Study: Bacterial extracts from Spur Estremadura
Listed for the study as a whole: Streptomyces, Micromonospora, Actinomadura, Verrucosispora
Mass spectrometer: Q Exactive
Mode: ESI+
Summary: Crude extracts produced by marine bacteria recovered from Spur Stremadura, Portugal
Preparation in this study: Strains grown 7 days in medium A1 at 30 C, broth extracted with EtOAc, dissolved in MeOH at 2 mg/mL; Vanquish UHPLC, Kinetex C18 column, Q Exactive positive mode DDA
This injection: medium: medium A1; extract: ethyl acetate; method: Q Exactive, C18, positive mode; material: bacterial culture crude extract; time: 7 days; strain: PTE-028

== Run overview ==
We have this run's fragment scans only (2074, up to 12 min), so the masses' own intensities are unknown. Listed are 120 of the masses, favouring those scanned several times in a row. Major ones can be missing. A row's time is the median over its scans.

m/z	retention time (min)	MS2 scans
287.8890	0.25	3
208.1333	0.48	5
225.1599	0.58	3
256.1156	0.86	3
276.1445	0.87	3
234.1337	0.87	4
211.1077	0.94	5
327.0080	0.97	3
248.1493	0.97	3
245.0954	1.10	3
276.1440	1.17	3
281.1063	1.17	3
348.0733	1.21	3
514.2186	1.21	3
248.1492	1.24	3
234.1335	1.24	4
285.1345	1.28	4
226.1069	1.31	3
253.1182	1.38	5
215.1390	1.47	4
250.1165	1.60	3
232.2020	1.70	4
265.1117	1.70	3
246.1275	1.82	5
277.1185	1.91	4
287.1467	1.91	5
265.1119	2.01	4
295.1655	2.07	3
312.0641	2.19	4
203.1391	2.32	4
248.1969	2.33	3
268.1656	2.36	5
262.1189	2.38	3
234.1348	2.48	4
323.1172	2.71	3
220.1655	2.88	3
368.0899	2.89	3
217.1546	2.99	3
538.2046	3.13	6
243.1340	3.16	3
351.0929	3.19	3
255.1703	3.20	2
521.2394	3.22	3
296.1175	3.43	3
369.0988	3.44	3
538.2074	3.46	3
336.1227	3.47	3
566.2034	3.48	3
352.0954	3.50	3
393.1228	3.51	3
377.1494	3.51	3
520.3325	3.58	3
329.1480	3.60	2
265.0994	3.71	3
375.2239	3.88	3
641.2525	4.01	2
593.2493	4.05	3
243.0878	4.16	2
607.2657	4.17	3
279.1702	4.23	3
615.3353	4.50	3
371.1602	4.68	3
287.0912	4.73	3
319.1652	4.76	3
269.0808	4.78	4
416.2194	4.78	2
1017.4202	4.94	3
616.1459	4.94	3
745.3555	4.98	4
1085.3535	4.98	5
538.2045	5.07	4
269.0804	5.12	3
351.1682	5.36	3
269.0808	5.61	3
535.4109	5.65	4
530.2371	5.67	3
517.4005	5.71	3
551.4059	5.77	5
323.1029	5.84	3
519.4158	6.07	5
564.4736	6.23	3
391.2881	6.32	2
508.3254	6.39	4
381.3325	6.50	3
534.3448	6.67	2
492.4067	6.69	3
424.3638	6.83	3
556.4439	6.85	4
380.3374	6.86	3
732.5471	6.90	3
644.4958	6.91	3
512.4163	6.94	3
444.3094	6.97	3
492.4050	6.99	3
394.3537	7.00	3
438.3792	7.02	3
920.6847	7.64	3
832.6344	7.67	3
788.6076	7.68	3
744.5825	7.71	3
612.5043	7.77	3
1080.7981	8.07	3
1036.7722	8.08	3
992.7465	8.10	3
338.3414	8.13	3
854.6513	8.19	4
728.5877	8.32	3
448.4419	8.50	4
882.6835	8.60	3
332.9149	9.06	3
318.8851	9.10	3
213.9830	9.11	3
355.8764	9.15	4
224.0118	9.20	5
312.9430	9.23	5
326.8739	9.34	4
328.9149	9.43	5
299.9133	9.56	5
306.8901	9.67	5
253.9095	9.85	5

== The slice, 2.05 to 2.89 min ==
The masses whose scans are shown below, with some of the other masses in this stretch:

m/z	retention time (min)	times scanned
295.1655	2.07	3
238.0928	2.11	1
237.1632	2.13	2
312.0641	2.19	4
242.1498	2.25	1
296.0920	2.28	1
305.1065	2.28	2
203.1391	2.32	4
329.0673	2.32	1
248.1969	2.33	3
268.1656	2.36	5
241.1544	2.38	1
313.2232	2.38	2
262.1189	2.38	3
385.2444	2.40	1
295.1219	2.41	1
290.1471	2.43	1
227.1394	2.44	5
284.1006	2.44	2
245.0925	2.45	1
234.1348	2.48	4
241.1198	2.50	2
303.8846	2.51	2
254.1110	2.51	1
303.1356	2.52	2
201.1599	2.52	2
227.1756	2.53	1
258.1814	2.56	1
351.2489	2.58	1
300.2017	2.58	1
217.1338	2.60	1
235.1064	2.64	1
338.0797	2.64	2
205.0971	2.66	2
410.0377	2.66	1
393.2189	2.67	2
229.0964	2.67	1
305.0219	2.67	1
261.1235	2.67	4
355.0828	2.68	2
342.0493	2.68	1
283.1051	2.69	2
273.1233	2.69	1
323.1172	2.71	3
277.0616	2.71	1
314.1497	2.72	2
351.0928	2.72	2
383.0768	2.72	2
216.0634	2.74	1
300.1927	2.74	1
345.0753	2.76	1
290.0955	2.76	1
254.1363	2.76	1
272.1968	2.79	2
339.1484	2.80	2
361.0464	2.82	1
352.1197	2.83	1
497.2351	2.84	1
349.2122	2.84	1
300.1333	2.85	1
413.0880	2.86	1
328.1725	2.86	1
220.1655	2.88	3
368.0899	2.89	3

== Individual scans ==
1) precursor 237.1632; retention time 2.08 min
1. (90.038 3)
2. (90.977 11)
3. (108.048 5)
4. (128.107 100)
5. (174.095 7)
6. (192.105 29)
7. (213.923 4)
Losses from the precursor: C2H7N to 192.105. Formula candidates: C10H25N2O2S+ 0.74. If right, neutral C10H24N2O2S, [M+H]+. Under C10H25N2O2S+: fragment formulas: 192.105 C8H18NO2S+, 174.095 C8H16NOS+, 128.107 C7H14NO+, 108.048 C3H10NOS+.

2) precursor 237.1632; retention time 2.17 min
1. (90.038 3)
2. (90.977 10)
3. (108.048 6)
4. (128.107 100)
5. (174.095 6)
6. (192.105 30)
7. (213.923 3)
Losses from the precursor: C2H7N to 192.105. Formula candidates: C10H25N2O2S+ 0.76. If right, neutral C10H24N2O2S, [M+H]+. Under C10H25N2O2S+: assigned product ions: 192.105 C8H18NO2S+, 174.095 C8H16NOS+, 128.107 C7H14NO+, 108.048 C3H10NOS+.

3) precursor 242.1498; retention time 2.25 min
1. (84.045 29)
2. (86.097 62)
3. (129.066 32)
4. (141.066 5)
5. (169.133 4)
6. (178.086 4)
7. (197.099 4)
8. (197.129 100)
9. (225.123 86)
[M+H]+ of C11H19N3O3; a weak lead is CC(C)CC1NC(=O)C(CCC(N)=O)NC1=O or something close to it. Confidence 0.64. Class: Carboxylic acids and derivatives.
Peak formulas, by exact mass: 84.045 C4H6NO+; 86.097 C5H12N+; 129.066 C5H9N2O2+; 141.066 C6H9N2O2+; 178.086 C10H12NO2+; 197.129 C10H17N2O2+ (CH3NO lost); 225.123 C11H17N2O3+ (NH3 lost)

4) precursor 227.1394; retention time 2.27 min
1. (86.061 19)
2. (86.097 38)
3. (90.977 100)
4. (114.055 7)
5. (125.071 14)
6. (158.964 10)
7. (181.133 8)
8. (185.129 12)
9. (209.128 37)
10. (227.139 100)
Likely formula C11H18N2O3 ([M+H]+, ion C11H19N2O3+). Confidence 0.94. Class: Carboxylic acids and derivatives.
Ranked candidates for C11H18N2O3 [M+H]+: cyclo(L-Leu-L-4-Hyp), CC(C)CC1NC(=O)C2CC(O)CN2C1=O (9%); CCC(C)C1NC(=O)C2CC(O)CN2C1=O (8%); CC(C)CC1NC(=O)C2C(O)CCN2C1=O (7%); CC(C)CC1N=C(O)C2CCC(O)N2C1=O (3%); other (73%)
Peak formulas, by exact mass: 86.061 C4H8NO+; 86.097 C5H12N+; 114.055 C5H8NO2+; 125.071 C6H9N2O+; 181.133 C10H17N2O+ (CH2O2 lost); 185.129 C9H17N2O2+ (C2H2O lost); 209.128 C11H17N2O2+ (H2O lost); 227.139 C11H19N2O3+ (precursor)

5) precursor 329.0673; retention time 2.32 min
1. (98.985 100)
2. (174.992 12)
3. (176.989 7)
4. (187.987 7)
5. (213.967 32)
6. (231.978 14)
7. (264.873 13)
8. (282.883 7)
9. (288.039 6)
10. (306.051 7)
Reads as inorganic or metal-containing ion. Confidence 0.80.

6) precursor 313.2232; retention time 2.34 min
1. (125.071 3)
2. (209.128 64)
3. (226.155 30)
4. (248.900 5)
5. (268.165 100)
Losses from the precursor: C2H7N to 268.165. Formula candidates: C15H29N4O3+ 0.67. If right, neutral C15H28N4O3, [M+H]+. Under C15H29N4O3+: peaks explained: 268.165 C13H22N3O3+, 226.155 C11H20N3O2+, 209.128 C11H17N2O2+.

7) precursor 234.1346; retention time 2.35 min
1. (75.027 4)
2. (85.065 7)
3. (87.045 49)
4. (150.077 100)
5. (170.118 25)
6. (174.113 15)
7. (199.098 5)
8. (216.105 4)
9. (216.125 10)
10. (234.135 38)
Likely formula C11H15N5O ([M+H]+, ion C11H16N5O+). A better scan would help confirm this. Confidence 0.91.
Ranked candidates for C11H15N5O [M+H]+: 2-methyl-4-[(9-methylpurin-6-yl)amino]but-2-en-1-ol, CC(=CCNc1ncnc2c1ncn2C)CO (29%); 2-methyl-4-[(7-methylpurin-6-yl)amino]but-2-en-1-ol, CC(=CCNc1ncnc2ncn(C)c12)CO (4%); CC(=CCNc1ncn(C)c2ncnc1-2)CO (in silico) (4%); other (63%)
Peak formulas, by exact mass: 85.065 C5H9O+; 150.077 C6H8N5+ (C5H8O lost); 199.098 C11H11N4+ (H2O + NH3 lost); 216.125 C11H14N5+ (H2O lost); 234.135 C11H16N5O+ (precursor)

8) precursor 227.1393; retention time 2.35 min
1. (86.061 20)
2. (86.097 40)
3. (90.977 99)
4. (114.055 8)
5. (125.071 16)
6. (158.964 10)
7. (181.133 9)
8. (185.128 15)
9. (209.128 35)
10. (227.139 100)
Likely formula C11H18N2O3 ([M+H]+, ion C11H19N2O3+). Confidence 0.94.
Ranked candidates for C11H18N2O3 [M+H]+: cyclo(L-Leu-L-4-Hyp), CC(C)CC1NC(=O)C2CC(O)CN2C1=O (9%); CCC(C)C1NC(=O)C2CC(O)CN2C1=O (8%); CC(C)CC1NC(=O)C2C(O)CCN2C1=O (7%); CC(C)CC1N=C(O)C2CCC(O)N2C1=O (3%); other (73%)
Peak formulas, by exact mass: 86.061 C4H8NO+; 86.097 C5H12N+; 114.055 C5H8NO2+; 125.071 C6H9N2O+; 181.133 C10H17N2O+ (CH2O2 lost); 185.128 C9H17N2O2+ (C2H2O lost); 209.128 C11H17N2O2+ (H2O lost); 227.139 C11H19N2O3+ (precursor)

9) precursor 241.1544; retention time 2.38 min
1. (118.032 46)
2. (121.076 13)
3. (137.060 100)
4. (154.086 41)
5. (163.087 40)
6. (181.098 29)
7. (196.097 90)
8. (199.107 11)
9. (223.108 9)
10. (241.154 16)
Likely formula C12H17NO3 ([M+NH4]+, ion C12H21N2O3+). Confidence 0.76. Class: Phenols.
Ranked candidates for C12H17NO3 [M+NH4]+: N-[2-(3,4-dihydroxyphenyl)ethyl]butanamide, CCCC(=O)NCCc1ccc(O)c(O)c1 (in silico) (15%); other (85%)
Peak formulas, by exact mass: 121.076 C7H9N2+; 137.060 C8H9O2+; 154.086 C8H12NO2+ (C4H9NO lost); 163.087 C9H11N2O+; 181.098 C9H13N2O2+ (C3H8O lost); 196.097 C10H14NO3+ (C2H7N lost); 199.107 C9H15N2O3+ (C3H6 lost); 241.154 C12H21N2O3+ (precursor)

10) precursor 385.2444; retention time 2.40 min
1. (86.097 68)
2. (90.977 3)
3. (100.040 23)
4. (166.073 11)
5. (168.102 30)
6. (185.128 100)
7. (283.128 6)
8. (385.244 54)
Ion formula probably C18H33N4O5+. Confidence 0.68.
Peak formulas, by exact mass: 86.097 C5H12N+; 100.040 C4H6NO2+; 168.102 C9H14NO2+; 185.128 C9H17N2O2+; 283.128 C13H19N2O5+; 385.244 C18H33N4O5+ (precursor)

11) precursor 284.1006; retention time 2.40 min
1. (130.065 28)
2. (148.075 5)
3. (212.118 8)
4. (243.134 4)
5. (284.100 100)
Likely formula C13H15N3O3 ([M+Na]+, ion C13H15N3NaO3+). Another ion of the same compound would help confirm this. Confidence 0.77.
Peak formulas, by exact mass: 130.065 C9H8N+; 148.075 C9H10NO+; 284.100 C13H15N3NaO3+ (precursor)

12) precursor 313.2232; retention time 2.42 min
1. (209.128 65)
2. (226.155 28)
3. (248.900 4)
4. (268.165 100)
Losses from the precursor: C2H7N to 268.165. Formula candidates: C15H29N4O3+ 0.67. If right, neutral C15H28N4O3, [M+H]+. Under C15H29N4O3+: fragment formulas: 268.165 C13H22N3O3+, 226.155 C11H20N3O2+, 209.128 C11H17N2O2+.

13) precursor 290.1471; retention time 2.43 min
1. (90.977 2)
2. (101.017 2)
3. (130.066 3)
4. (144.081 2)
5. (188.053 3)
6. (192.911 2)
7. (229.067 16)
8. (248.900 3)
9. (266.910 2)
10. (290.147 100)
Ion formula C13H21N3NaO3+; adduct and structure open. Another ion of the same compound would help confirm this.

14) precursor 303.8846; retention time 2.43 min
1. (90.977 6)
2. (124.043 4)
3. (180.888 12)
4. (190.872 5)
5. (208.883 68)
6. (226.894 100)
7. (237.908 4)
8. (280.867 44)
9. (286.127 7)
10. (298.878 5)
Reads as inorganic or metal-containing ion. Confidence 0.80.

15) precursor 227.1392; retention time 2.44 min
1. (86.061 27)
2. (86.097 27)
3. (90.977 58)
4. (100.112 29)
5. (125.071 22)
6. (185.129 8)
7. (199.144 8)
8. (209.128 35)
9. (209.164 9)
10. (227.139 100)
Likely formula C11H18N2O3 ([M+H]+, ion C11H19N2O3+). Confidence 0.97. Class: Carboxylic acids and derivatives.
Peak formulas, by exact mass: 86.061 C4H8NO+; 86.097 C5H12N+; 100.112 C6H14N+; 125.071 C6H9N2O+; 185.129 C9H17N2O2+ (C2H2O lost); 199.144 C10H19N2O2+ (CO lost); 209.128 C11H17N2O2+ (H2O lost); 227.139 C11H19N2O3+ (precursor)

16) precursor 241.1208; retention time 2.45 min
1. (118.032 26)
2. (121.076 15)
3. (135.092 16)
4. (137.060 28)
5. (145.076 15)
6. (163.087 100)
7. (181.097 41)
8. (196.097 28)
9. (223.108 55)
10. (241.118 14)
Fragments with one fitting formula: 135.092 C8H11N2+, 121.076 C7H9N2+.

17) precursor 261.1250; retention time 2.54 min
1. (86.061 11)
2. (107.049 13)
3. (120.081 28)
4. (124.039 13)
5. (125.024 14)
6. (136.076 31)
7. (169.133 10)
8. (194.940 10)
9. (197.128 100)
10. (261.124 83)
Likely formula C14H16N2O3 ([M+H]+, ion C14H17N2O3+). Confidence 0.73.
Ranked candidates for C14H16N2O3 [M+H]+: cyclo(tyrosyl-prolyl), O=C1NC(Cc2ccc(O)cc2)C(=O)N2CCCC12 (17%); other (83%)
Peak formulas, by exact mass: 86.061 C4H8NO+; 107.049 C7H7O+; 120.081 C8H10N+; 124.039 C6H6NO2+; 125.024 C6H5O3+; 136.076 C8H10NO+; 261.124 C14H17N2O3+ (precursor)

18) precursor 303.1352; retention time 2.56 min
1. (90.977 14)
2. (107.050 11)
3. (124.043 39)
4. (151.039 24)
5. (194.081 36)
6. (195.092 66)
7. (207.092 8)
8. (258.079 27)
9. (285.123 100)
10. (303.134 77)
Likely formula C16H18N2O4 ([M+H]+, ion C16H19N2O4+). A better scan would help confirm this. Confidence 0.71.
Peak formulas, by exact mass: 107.050 C7H7O+; 151.039 C8H7O3+; 194.081 C10H12NO3+; 195.092 C13H11N2+; 207.092 C14H11N2+; 285.123 C16H17N2O3+ (H2O lost); 303.134 C16H19N2O4+ (precursor)

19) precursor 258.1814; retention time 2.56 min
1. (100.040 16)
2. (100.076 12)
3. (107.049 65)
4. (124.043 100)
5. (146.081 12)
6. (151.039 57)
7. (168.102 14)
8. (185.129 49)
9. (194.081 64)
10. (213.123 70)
Losses from the precursor: C2H7N to 213.123. Fragments with one fitting formula: 146.081 C6H12NO3+, 107.049 C7H7O+, 100.076 C5H10NO+, 100.040 C4H6NO2+.

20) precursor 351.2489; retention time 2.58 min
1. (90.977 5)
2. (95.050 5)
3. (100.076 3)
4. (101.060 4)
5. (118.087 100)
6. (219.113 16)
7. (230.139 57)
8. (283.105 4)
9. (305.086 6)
Fragments with one fitting formula: 118.087 C5H12NO2+, 95.050 C6H7O+. Formula candidates: C16H35N2O6+ 0.13.

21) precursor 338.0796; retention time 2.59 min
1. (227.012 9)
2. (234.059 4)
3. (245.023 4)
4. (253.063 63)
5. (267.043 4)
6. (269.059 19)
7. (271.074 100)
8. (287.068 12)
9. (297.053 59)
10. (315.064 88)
Reads as iron adduct ion (FeC13H20N3O4+). A better scan would help confirm this. Confidence 0.76.

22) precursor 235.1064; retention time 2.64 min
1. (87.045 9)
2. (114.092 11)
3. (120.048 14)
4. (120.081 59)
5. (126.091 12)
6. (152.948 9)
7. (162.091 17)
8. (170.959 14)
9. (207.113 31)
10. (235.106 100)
Ion formula probably C10H16N2NaO3+. Another ion of the same compound would help confirm this. Confidence 0.59.
Peak formulas, by exact mass: 87.045 C4H7O2+; 114.092 C6H12NO+; 120.081 C8H10N+; 126.091 C7H12NO+; 162.091 C10H12NO+; 235.106 C10H16N2NaO3+ (precursor)

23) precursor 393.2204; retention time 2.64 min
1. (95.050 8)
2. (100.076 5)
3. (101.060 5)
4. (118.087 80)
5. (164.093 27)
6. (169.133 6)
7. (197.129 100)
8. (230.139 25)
Fragments with one fitting formula: 118.087 C5H12NO2+, 100.076 C5H10NO+, 95.050 C6H7O+.

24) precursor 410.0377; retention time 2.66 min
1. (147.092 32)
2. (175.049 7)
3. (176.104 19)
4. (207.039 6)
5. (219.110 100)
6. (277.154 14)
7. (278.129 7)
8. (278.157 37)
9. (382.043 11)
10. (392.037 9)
Losses from the precursor: CO to 382.043. Fragments with one fitting formula: 147.092 C9H11N2+.

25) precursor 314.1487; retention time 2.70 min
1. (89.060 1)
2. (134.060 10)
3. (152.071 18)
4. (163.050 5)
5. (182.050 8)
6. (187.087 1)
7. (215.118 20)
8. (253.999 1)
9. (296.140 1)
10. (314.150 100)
Formula candidates: C17H20N3O3+ 0.62. If right, neutral C17H19N3O3, [M+H]+. Under C17H20N3O3+: fragment formulas: 296.140 C17H18N3O2+, 215.118 C13H15N2O+, 187.087 C11H11N2O+, 163.050 C8H7N2O2+, 152.071 C8H10NO2+, 134.060 C8H8NO+.

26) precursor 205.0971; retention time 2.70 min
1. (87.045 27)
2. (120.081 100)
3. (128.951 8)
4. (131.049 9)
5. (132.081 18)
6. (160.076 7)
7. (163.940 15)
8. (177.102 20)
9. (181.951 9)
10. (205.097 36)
[M+H]+ of C11H12N2O2; a weak lead is O=C1CNC(=O)C(Cc2ccccc2)N1 or something close to it. Confidence 0.55.
Peak formulas, by exact mass: 87.045 C4H7O2+; 120.081 C8H10N+ (C3H3NO2 lost); 131.049 C9H7O+ (C2H6N2O lost); 132.081 C9H10N+ (C2H3NO2 lost); 160.076 C10H10NO+ (CH3NO lost); 177.102 C10H13N2O+ (CO lost); 205.097 C11H13N2O2+ (precursor)

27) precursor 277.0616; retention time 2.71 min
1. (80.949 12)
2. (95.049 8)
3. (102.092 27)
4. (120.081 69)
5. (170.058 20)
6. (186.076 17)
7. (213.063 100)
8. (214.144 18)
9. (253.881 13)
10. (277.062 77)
Fragments with one fitting formula: 102.092 C5H12NO+, 95.049 C6H7O+.

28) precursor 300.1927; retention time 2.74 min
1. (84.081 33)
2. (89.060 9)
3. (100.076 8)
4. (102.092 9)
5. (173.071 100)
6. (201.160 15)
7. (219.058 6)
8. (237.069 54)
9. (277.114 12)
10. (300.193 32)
Ion formula probably C14H26N3O4+. A better scan would help confirm this. Some main peaks are unassigned, so the spectrum may be mixed.

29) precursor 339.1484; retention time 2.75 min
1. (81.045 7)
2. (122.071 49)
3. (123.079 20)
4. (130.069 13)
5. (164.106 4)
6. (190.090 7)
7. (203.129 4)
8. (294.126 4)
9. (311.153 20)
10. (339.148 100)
Ion formula probably C15H23N4O3S+. Confidence 0.51.
Peak formulas, by exact mass: 81.045 C4H5N2+; 122.071 C6H8N3+; 123.079 C6H9N3+•; 130.069 C6H12NS+; 190.090 C8H16NO2S+; 203.129 C11H15N4+; 294.126 C14H20N3O2S+ (CH3NO lost); 311.153 C14H23N4O2S+ (CO lost); 339.148 C15H23N4O3S+ (precursor)

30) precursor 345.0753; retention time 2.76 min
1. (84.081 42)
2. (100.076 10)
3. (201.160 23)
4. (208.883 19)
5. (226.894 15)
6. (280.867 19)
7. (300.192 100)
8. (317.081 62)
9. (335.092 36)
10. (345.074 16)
Reads as inorganic or metal-containing ion. A better scan would help confirm this. Confidence 0.78.

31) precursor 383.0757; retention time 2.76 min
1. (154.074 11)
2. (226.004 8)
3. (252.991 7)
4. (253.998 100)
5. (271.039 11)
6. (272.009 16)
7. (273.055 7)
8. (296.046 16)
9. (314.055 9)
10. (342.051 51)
Reads as iron adduct ion (FeC14H21N3O6+). Confidence 0.68.

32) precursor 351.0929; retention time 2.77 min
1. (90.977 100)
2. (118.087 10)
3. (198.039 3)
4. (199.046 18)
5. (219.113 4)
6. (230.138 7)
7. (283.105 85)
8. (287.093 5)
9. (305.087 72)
Losses from the precursor: CH2O2 to 305.087. Fragments with one fitting formula: 118.087 C5H12NO2+.

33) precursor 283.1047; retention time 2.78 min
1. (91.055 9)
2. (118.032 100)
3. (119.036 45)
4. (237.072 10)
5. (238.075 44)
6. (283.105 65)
Ion formula probably C14H16N2NaO3+. A better scan would help confirm this. Some main peaks are unassigned, so the spectrum may be mixed.

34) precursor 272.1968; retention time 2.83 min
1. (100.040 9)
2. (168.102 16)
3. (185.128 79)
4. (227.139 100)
Losses from the precursor: C2H7N to 227.139. Formula candidates: C13H26N3O3+ 0.78. If right, neutral C13H25N3O3, [M+H]+. Under C13H26N3O3+: peaks explained: 227.139 C11H19N2O3+, 185.128 C9H17N2O2+, 168.102 C9H14NO2+, 100.040 C4H6NO2+.

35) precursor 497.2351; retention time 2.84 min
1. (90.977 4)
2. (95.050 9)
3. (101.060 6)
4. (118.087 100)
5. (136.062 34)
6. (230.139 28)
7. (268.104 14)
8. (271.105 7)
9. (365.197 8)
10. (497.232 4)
Fragments with one fitting formula: 118.087 C5H12NO2+, 101.060 C5H9O2+, 95.050 C6H7O+.

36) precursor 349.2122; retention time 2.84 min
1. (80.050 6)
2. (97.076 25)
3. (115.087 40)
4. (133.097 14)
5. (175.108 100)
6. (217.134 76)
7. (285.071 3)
The ion at 175.108 would be the monomer if this is a proton-bound dimer. Formula candidates: C19H29N2O4+ 0.86. If right, neutral C19H28N2O4, [M+H]+. Under C19H29N2O4+: assigned ions: 217.134 C13H17N2O+, 175.108 C7H15N2O3+, 133.097 C5H13N2O2+, 115.087 C5H11N2O+, 97.076 C5H9N2+, 80.050 C5H6N+.

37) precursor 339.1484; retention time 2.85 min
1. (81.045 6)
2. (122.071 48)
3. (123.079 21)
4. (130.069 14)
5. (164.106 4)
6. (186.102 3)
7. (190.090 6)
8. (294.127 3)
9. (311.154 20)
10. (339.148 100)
Ion formula probably C15H23N4O3S+. Confidence 0.51.
Peak formulas, by exact mass: 81.045 C4H5N2+; 122.071 C6H8N3+; 123.079 C6H9N3+•; 130.069 C6H12NS+; 186.102 C11H12N3+; 190.090 C8H16NO2S+; 294.127 C14H20N3O2S+ (CH3NO lost); 311.154 C14H23N4O2S+ (CO lost); 339.148 C15H23N4O3S+ (precursor)

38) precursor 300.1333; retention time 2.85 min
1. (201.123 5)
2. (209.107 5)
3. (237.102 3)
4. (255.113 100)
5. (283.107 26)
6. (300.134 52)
Likely formula C16H17N3O3 ([M+H]+, ion C16H18N3O3+). Confidence 0.89.
Ranked candidates for C16H17N3O3 [M+H]+: O=C1C2CC3(O)c4ccccc4NC3N2C(=O)C2CCCN12 (50%); O=C1C(CC23OC2Nc2ccccc23)N=C(O)C2CCCN12 (in silico) (4%); other (46%)
Peak formulas, by exact mass: 209.107 C14H13N2+ (C2H5NO3 lost); 255.113 C15H15N2O2+ (CH3NO lost); 283.107 C16H15N2O3+ (NH3 lost); 300.134 C16H18N3O3+ (precursor)

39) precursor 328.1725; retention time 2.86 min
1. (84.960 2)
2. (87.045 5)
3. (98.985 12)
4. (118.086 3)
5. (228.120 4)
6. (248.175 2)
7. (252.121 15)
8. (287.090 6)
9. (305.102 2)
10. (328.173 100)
Fragments with one fitting formula: 118.086 C5H12NO2+, 87.045 C4H7O2+.

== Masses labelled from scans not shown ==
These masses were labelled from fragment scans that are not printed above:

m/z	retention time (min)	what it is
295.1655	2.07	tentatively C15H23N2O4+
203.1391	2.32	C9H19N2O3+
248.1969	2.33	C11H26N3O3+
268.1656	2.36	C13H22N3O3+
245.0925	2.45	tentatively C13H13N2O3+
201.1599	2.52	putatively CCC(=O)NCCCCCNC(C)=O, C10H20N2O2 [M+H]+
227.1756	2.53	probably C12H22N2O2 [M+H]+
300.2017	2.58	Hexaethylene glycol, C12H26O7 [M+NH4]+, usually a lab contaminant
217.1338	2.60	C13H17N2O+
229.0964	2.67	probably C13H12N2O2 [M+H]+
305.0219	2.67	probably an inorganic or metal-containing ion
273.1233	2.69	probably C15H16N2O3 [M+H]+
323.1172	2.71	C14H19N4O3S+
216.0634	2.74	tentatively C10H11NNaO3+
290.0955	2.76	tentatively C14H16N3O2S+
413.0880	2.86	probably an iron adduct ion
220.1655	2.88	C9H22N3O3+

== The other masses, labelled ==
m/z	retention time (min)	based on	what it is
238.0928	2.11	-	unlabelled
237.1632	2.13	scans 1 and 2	unlabelled
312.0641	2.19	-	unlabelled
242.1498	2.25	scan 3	tentatively CC(C)CC1NC(=O)C(CCC(N)=O)NC1=O or an isomer, C11H19N3O3 [M+H]+
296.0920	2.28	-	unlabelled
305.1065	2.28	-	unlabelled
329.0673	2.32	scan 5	probably an inorganic or metal-containing ion
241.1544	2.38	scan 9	probably C12H17NO3 [M+NH4]+
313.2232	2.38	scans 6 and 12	unlabelled
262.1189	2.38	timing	probably [M+H]+ of the molecule that gives 284.1006 (C13H15N3O3)
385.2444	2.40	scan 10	tentatively C18H33N4O5+
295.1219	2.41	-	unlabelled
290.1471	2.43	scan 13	probably C13H21N3NaO3+
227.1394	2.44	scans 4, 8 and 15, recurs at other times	probably C11H18N2O3 [M+H]+ (perhaps background, or a peak's tail)
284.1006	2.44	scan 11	probably C13H15N3O3 [M+Na]+
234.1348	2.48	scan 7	probably C11H15N5O [M+H]+
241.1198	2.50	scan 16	unlabelled
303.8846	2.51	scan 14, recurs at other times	probably an inorganic or metal-containing ion (perhaps background, or a peak's tail)
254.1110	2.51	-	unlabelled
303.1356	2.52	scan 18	probably C16H18N2O4 [M+H]+
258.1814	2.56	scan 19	unlabelled
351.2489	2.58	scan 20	unlabelled
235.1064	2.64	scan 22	tentatively C10H16N2NaO3+
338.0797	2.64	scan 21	probably an iron adduct ion
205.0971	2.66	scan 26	tentatively O=C1CNC(=O)C(Cc2ccccc2)N1 or an isomer, C11H12N2O2 [M+H]+
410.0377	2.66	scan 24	unlabelled
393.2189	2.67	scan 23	unlabelled
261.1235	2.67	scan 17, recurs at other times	probably C14H16N2O3 [M+H]+ (perhaps background, or a peak's tail)
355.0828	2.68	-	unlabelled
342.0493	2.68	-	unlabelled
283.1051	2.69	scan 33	tentatively C14H16N2NaO3+ (the spectrum may be mixed)
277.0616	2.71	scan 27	unlabelled
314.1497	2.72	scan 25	unlabelled
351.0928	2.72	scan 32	unlabelled
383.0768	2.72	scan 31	probably an iron adduct ion
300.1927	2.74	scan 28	tentatively C14H26N3O4+ (the spectrum may be mixed)
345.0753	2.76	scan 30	probably an inorganic or metal-containing ion
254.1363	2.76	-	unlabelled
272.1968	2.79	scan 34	unlabelled
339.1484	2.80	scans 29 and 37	tentatively C15H23N4O3S+
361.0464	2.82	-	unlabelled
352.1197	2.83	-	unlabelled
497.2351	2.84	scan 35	unlabelled
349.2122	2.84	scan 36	unlabelled
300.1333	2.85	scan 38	probably C16H17N3O3 [M+H]+
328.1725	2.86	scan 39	unlabelled
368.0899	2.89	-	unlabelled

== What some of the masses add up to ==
- At 2.44 min, 2 masses probably come from one molecule, C13H15N3O3: 284.1006 [M+Na]+ and 262.1189 [M+H]+.